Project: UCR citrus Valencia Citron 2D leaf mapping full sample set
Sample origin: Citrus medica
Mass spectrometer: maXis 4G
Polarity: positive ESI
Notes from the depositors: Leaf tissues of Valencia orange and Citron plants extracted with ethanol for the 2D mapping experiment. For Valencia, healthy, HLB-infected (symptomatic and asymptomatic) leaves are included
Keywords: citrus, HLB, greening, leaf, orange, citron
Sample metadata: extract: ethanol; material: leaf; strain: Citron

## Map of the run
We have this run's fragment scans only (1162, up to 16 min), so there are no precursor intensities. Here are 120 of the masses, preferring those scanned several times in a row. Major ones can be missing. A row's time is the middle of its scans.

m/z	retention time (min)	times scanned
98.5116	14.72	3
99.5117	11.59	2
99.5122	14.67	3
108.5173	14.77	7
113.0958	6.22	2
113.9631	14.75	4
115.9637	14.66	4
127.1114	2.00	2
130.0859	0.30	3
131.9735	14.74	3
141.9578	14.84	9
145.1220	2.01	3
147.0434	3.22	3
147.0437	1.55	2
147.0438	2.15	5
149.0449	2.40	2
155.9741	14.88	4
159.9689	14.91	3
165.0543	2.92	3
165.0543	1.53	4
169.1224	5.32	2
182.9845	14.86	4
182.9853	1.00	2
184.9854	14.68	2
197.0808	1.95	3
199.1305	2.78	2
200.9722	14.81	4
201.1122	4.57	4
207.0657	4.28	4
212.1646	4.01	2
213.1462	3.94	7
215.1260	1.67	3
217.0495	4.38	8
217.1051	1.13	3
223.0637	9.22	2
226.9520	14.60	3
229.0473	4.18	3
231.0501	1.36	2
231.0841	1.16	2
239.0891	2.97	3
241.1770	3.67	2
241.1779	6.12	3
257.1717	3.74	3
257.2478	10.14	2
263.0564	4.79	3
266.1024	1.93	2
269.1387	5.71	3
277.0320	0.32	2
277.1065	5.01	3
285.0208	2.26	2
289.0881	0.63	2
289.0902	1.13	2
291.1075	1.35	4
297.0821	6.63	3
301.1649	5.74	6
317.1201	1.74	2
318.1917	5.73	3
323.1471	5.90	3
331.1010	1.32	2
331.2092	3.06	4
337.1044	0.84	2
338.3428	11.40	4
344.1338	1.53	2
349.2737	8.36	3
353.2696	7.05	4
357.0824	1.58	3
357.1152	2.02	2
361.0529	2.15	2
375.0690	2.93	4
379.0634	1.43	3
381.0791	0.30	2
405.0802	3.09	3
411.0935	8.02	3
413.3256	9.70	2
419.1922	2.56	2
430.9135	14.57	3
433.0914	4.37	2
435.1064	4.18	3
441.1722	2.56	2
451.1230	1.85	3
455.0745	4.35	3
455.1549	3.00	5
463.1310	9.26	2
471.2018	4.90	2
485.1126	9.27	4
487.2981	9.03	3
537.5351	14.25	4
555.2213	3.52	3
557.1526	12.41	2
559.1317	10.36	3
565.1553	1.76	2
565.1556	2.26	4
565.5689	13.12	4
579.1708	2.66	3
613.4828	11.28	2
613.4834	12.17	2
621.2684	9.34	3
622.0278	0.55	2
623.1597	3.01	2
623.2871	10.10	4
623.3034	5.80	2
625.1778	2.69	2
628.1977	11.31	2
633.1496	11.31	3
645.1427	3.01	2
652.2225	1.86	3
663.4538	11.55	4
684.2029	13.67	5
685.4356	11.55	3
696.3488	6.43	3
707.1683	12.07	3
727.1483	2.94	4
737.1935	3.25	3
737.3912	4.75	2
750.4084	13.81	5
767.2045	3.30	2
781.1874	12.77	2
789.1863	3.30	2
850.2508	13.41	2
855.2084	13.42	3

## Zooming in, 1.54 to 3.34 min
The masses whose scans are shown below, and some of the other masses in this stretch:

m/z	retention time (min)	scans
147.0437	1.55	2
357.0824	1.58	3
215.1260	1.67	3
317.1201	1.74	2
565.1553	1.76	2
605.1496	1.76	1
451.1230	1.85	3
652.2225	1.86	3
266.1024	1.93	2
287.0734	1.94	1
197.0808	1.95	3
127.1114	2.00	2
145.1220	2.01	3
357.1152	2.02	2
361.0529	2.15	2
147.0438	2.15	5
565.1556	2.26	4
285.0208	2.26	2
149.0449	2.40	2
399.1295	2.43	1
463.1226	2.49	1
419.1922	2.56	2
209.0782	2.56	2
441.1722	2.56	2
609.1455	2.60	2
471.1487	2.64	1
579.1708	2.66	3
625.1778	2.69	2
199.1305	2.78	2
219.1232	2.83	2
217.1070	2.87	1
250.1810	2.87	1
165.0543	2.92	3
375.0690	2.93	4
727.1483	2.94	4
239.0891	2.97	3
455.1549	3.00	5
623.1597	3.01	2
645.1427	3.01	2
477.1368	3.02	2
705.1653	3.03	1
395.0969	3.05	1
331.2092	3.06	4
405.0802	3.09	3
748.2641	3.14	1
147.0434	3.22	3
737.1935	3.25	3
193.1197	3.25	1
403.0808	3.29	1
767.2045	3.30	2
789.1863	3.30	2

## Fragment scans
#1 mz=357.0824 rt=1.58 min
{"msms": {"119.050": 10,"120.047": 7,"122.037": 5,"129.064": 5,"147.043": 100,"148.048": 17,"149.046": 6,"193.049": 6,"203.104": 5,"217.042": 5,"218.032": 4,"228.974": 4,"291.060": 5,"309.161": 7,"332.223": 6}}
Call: Best ion formula, uncertain: C15H17O10+. Another ion of the same compound would help confirm this. Estimated probability 0.65.

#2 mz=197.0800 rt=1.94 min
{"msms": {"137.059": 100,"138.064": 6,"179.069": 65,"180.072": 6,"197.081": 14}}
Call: Fragments: 179.069 C10H11O3+, 137.059 C8H9O2+. Tentatively 4Hydroxy3MEthoxyPhenylPropionic acid, COc1cc(CCC(=O)O)ccc1O (C10H12O4, [M+H]+). Estimated probability 0.60.
Structure candidates for C10H12O4 [M+H]+, most likely first: 4Hydroxy3MEthoxyPhenylPropionic acid, COc1cc(CCC(=O)O)ccc1O 60% | COc1ccc(CCC(=O)O)cc1O 7% | something else 33%

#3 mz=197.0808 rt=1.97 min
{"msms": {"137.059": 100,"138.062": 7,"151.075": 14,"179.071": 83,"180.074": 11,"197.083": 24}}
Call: C10H13O4+; most likely C10H12O4 as [M+H]+. No structure assigned. This scan alone may not settle the call. Estimated probability 0.84.
Structure candidates for C10H12O4 [M+H]+, most likely first: Xanthoxylin, COc1cc(O)c(C(C)=O)c(OC)c1 12% | 4-acetyl-3,5-dihydroxy-6,6-dimethylcyclohexa-2,4-dien-1-one, CC(=O)C1=C(O)C(C)(C)C(=O)C=C1O 5% | 2-acetyl-2,3,4,5-tetrahydrooxonine-6,9-dione, CC(=O)C1CCCC(=O)C=CC(=O)O1 4% | something else 79%

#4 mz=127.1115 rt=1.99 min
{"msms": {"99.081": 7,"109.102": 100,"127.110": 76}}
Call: C8H15O+; most likely C8H14O as [M+H]+. No structure assigned. This scan alone may not settle the call. Estimated probability 0.76.

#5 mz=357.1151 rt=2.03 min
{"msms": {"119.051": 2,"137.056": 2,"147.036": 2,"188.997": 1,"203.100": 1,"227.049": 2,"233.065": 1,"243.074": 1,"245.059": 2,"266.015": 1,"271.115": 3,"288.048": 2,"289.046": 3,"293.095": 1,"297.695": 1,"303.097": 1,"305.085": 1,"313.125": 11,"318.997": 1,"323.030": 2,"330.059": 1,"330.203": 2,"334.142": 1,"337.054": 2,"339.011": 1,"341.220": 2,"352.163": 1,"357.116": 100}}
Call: Peaks explained: 313.125 C13H22NaO7+, 137.056 C6H10NaO2+. Best ion formula, uncertain: C14H22NaO9+.

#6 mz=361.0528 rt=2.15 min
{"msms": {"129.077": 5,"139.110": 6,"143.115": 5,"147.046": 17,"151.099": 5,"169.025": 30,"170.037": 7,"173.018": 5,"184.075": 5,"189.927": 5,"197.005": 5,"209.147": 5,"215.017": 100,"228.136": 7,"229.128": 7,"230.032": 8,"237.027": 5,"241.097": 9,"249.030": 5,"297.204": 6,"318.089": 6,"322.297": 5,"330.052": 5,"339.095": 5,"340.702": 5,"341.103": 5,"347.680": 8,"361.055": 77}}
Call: Fragment formulas: 197.005 C6H6NaO6+, 169.025 C9H6NaO2+. Best ion formula, uncertain: C15H14NaO9+. Estimated probability 0.57.
Structure candidates for C15H14O9 [M+Na]+, most likely first: 2-O-acetyl-trans-coutaric acid, CC(=O)OC(C(=O)O)C(OC(=O)C=Cc1ccc(O)cc1)C(=O)O 19% | O=C(O)CC(C(=O)O)C(OC(=O)C=Cc1ccc(O)cc1)C(=O)O 7% | something else 74%

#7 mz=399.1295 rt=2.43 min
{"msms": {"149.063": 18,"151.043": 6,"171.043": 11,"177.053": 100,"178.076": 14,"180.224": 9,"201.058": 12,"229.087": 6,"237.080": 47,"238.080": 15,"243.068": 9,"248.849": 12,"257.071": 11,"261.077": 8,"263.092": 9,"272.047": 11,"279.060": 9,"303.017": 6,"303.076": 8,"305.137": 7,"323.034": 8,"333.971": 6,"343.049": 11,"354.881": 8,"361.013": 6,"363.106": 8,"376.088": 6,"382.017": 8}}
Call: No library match. Ranked ion formulas (unconfirmed): C19H19N4O6+ 0.11.

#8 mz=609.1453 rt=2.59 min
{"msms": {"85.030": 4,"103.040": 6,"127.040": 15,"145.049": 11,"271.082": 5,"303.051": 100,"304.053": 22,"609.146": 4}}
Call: Assigned product ions: 303.051 C15H11O7+, 271.082 C12H15O7+, 145.049 C6H9O4+. Tentatively CC(O)(CC(=O)O)CC(=O)OCC1OC(Oc2c(-c3ccc(O)c(O)c3)oc3cc(O)cc(O)c3c2=O)C(O)C(O)C1O or a related isomer (C27H28O16, [M+H]+). Estimated probability 0.52.
Structure candidates for C27H28O16 [M+H]+, most likely first: CC(O)(CC(=O)O)CC(=O)OCC1OC(Oc2c(-c3ccc(O)c(O)c3)oc3cc(O)cc(O)c3c2=O)C(O)C(O)C1O 35% | something else 65%

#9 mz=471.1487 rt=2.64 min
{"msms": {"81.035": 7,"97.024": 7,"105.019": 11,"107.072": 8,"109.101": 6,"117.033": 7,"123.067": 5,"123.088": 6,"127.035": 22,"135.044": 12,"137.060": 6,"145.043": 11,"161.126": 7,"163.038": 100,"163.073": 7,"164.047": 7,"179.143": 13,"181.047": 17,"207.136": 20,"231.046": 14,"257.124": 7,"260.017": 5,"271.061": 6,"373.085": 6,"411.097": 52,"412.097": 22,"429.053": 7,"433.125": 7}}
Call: Peaks explained: 207.136 C13H19O2+, 179.143 C12H19O+, 163.038 C9H7O3+. C21H27O12+; most likely C21H26O12 as [M+H]+. No structure assigned. Estimated probability 0.77.

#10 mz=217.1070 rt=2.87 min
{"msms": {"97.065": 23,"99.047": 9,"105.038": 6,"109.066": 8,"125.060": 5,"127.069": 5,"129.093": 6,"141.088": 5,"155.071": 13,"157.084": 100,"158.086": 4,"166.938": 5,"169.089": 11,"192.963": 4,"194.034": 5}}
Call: The ion is C10H17O5+. Another ion of the same compound would help confirm this. Estimated probability 0.97.

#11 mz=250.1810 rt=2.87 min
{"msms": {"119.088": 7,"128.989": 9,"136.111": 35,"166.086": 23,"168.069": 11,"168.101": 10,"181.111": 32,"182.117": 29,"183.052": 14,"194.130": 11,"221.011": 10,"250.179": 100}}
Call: Assigned ions: 182.117 C10H16NO2+, 136.111 C9H14N+. Best ion formula, uncertain: C15H24NO2+. Estimated probability 0.65.

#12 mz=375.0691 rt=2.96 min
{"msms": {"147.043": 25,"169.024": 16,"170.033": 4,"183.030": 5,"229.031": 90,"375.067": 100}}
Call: Assigned product ions: 229.031 C7H10NaO7+, 169.024 C9H6NaO2+, 147.043 C9H7O2+. C16H16NaO9+; most likely C16H16O9 as [M+Na]+. No structure assigned. Estimated probability 0.95.
Structure candidates for C16H16O9 [M+Na]+, most likely first: COC(=O)CC(C(=O)O)C(OC(=O)C=Cc1ccc(O)cc1)C(=O)O 14% | COC(=O)C(CC(=O)O)C(OC(=O)C=Cc1ccc(O)cc1)C(=O)O (in silico) 6% | something else 80%

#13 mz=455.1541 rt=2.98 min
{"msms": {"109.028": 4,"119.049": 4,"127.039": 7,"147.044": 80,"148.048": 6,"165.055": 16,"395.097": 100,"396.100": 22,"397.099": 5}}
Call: Fragments: 395.097 C18H19O10+, 165.055 C9H9O3+, 147.044 C9H7O2+, 127.039 C6H7O3+, 119.049 C8H7O+, 109.028 C6H5O2+. C21H27O11+; most likely C21H26O11 as [M+H]+. No structure assigned. Estimated probability 0.98. Class: Cinnamic acids and derivatives.

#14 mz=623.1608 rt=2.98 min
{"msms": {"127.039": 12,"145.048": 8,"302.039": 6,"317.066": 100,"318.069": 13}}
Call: Assigned ions: 317.066 C16H13O7+, 145.048 C6H9O4+, 127.039 C6H7O3+. Tentatively COc1cc(-c2oc3cc(O)cc(O)c3c(=O)c2OC2OC(COC(=O)CC(C)(O)CC(=O)O)C(O)C(O)C2O)ccc1O or a related isomer (C28H30O16, [M+H]+). Estimated probability 0.56.

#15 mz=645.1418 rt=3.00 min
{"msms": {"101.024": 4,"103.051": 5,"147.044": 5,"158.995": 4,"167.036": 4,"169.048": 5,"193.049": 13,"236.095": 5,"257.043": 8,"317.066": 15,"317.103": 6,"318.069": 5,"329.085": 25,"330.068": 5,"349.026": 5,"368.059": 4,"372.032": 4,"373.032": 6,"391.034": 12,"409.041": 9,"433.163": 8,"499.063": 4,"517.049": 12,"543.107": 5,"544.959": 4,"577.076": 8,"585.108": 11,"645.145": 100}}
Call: Comes out with scan 14, and together they fit one molecule, C28H30O16, as [M+H]+ there and [M+Na]+ here. The ion is then C28H30NaO16+.

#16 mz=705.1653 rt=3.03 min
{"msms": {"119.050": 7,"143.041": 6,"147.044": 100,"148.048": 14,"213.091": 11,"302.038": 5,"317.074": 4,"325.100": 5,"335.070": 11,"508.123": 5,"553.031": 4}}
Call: Best ion formula, uncertain: C30H34NaO18+. Another ion of the same compound would help confirm this. Estimated probability 0.82.

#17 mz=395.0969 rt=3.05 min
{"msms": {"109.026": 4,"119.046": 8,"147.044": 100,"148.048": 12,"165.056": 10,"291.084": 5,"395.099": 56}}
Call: Best ion formula, uncertain: C18H19O10+. Possibly formed in the source. Estimated probability 0.90.

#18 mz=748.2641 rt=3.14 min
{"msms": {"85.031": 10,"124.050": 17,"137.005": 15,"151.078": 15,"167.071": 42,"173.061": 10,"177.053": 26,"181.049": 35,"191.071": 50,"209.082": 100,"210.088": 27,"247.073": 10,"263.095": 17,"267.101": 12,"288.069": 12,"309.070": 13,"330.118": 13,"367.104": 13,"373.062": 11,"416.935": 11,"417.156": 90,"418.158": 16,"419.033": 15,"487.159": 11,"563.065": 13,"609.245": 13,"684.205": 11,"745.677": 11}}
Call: Assigned ions: 209.082 C11H13O4+, 191.071 C11H11O3+, 167.071 C9H11O3+. C32H46NO19+; most likely C32H42O19 as [M+NH4]+. No structure assigned. Estimated probability 0.76.

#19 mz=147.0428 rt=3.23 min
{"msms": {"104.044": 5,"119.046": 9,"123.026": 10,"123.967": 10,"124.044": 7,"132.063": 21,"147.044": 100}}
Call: The ion is C9H7O2+. This scan alone may not settle the call.

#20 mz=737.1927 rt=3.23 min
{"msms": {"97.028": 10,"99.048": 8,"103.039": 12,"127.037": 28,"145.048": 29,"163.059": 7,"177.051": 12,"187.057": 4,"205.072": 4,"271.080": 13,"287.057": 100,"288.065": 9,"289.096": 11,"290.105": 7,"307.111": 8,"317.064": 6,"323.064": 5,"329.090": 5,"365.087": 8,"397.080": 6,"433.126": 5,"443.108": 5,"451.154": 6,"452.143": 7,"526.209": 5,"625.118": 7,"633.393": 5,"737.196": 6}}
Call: Assigned ions: 287.057 C15H11O6+, 145.048 C6H9O4+, 127.037 C6H7O3+. C33H37O19+; most likely C33H36O19 as [M+H]+. No structure assigned. Estimated probability 0.71.

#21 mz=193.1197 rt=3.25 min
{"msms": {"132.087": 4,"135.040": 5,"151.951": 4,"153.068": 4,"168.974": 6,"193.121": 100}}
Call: Best ion formula, uncertain: C10H18NaO2+.

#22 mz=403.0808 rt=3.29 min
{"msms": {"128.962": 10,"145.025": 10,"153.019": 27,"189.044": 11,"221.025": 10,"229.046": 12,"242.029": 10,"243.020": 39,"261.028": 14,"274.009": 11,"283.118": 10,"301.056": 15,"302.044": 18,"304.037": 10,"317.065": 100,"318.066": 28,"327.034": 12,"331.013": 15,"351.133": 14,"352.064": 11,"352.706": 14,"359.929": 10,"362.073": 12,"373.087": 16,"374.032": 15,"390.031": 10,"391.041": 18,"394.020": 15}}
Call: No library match. Ranked ion formulas (unconfirmed): C15H19N2O9S+ 0.12.

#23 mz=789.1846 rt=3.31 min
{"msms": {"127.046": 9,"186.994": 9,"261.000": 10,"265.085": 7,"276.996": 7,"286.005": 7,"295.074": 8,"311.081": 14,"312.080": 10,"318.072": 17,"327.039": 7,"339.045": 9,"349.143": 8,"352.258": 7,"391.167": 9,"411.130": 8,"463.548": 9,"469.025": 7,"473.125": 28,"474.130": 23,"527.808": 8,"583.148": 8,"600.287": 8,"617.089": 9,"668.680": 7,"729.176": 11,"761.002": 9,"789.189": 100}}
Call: Best ion formula, uncertain: C34H38NaO20+. Another ion of the same compound would help confirm this. Estimated probability 0.77.

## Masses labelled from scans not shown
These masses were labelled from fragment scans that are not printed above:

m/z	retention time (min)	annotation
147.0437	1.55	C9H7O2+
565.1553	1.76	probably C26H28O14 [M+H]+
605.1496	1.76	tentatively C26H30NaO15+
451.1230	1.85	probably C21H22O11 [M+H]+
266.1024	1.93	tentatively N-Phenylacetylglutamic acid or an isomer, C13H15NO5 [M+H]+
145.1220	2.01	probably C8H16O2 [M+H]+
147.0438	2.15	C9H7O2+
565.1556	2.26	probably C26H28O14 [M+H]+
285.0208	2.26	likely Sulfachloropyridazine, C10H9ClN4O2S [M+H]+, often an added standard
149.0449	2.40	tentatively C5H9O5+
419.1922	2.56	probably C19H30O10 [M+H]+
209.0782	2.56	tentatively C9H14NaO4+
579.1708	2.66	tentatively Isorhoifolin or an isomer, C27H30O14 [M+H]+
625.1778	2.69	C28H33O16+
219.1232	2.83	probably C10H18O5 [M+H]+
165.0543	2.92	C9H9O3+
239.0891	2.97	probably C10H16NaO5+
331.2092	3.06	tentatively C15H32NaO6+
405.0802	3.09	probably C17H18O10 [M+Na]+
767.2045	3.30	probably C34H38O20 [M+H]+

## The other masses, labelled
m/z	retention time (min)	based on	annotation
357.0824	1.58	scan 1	tentatively C15H17O10+
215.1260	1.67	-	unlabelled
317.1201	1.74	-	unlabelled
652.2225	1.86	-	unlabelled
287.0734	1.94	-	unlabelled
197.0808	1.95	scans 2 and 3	tentatively 4Hydroxy3MEthoxyPhenylPropionic acid, C10H12O4 [M+H]+
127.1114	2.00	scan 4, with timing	probably [M+H-H2O]+ of the molecule that gives 145.1220 (C8H16O2)
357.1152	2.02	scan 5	tentatively C14H22NaO9+
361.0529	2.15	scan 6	tentatively C15H14NaO9+
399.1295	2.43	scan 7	unlabelled
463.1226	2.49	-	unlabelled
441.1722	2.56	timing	probably [M+Na]+ of the molecule that gives 419.1922 (C19H30O10)
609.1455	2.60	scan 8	tentatively CC(O)(CC(=O)O)CC(=O)OCC1OC(Oc2c(-c3ccc(O)c(O)c3)oc3cc(O)cc(O)c3c2=O)C(O)C(O)C1O or an isomer, C27H28O16 [M+H]+
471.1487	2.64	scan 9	probably C21H26O12 [M+H]+
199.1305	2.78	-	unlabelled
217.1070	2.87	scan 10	probably C10H17O5+
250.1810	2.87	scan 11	tentatively C15H24NO2+
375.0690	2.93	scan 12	probably C16H16O9 [M+Na]+
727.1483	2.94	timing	probably [2M+Na]+ of the molecule that gives 375.0690 (C16H16O9)
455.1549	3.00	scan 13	probably C21H26O11 [M+H]+
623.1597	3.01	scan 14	tentatively COc1cc(-c2oc3cc(O)cc(O)c3c(=O)c2OC2OC(COC(=O)CC(C)(O)CC(=O)O)C(O)C(O)C2O)ccc1O or an isomer, C28H30O16 [M+H]+
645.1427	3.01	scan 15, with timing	probably [M+Na]+ of the molecule that gives 623.1597 (C28H30O16)
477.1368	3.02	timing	probably [M+Na]+ of the molecule that gives 455.1549 (C21H26O11)
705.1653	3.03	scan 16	tentatively C30H34NaO18+
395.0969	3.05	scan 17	tentatively C18H19O10+
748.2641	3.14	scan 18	probably C32H42O19 [M+NH4]+
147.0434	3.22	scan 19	probably C9H7O2+
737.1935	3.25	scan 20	probably C33H36O19 [M+H]+
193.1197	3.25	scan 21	tentatively C10H18NaO2+
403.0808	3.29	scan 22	unlabelled
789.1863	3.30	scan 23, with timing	probably [M+Na]+ of the molecule that gives 767.2045 (C34H38O20)

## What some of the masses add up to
- At 2.01 min, 2 masses probably come from one molecule, C8H16O2: 145.1220 [M+H]+ and 127.1114 [M+H-H2O]+.
- At 2.56 min, 2 masses probably come from one molecule, C19H30O10: 419.1922 [M+H]+ and 441.1722 [M+Na]+.
- At 2.93 min, 2 masses probably come from one molecule, C16H16O9: 375.0690 [M+Na]+ and 727.1483 [2M+Na]+.
- At 3.00 min, 2 masses probably come from one molecule, C21H26O11: 455.1549 [M+H]+ and 477.1368 [M+Na]+.
- At 3.01 min, 2 masses probably come from one molecule, tentatively COc1cc(-c2oc3cc(O)cc(O)c3c(=O)c2OC2OC(COC(=O)CC(C)(O)CC(=O)O)C(O)C(O)C2O)ccc1O or an isomer (C28H30O16): 623.1597 [M+H]+ and 645.1427 [M+Na]+.
- At 3.30 min, 2 masses probably come from one molecule, C34H38O20: 767.2045 [M+H]+ and 789.1863 [M+Na]+.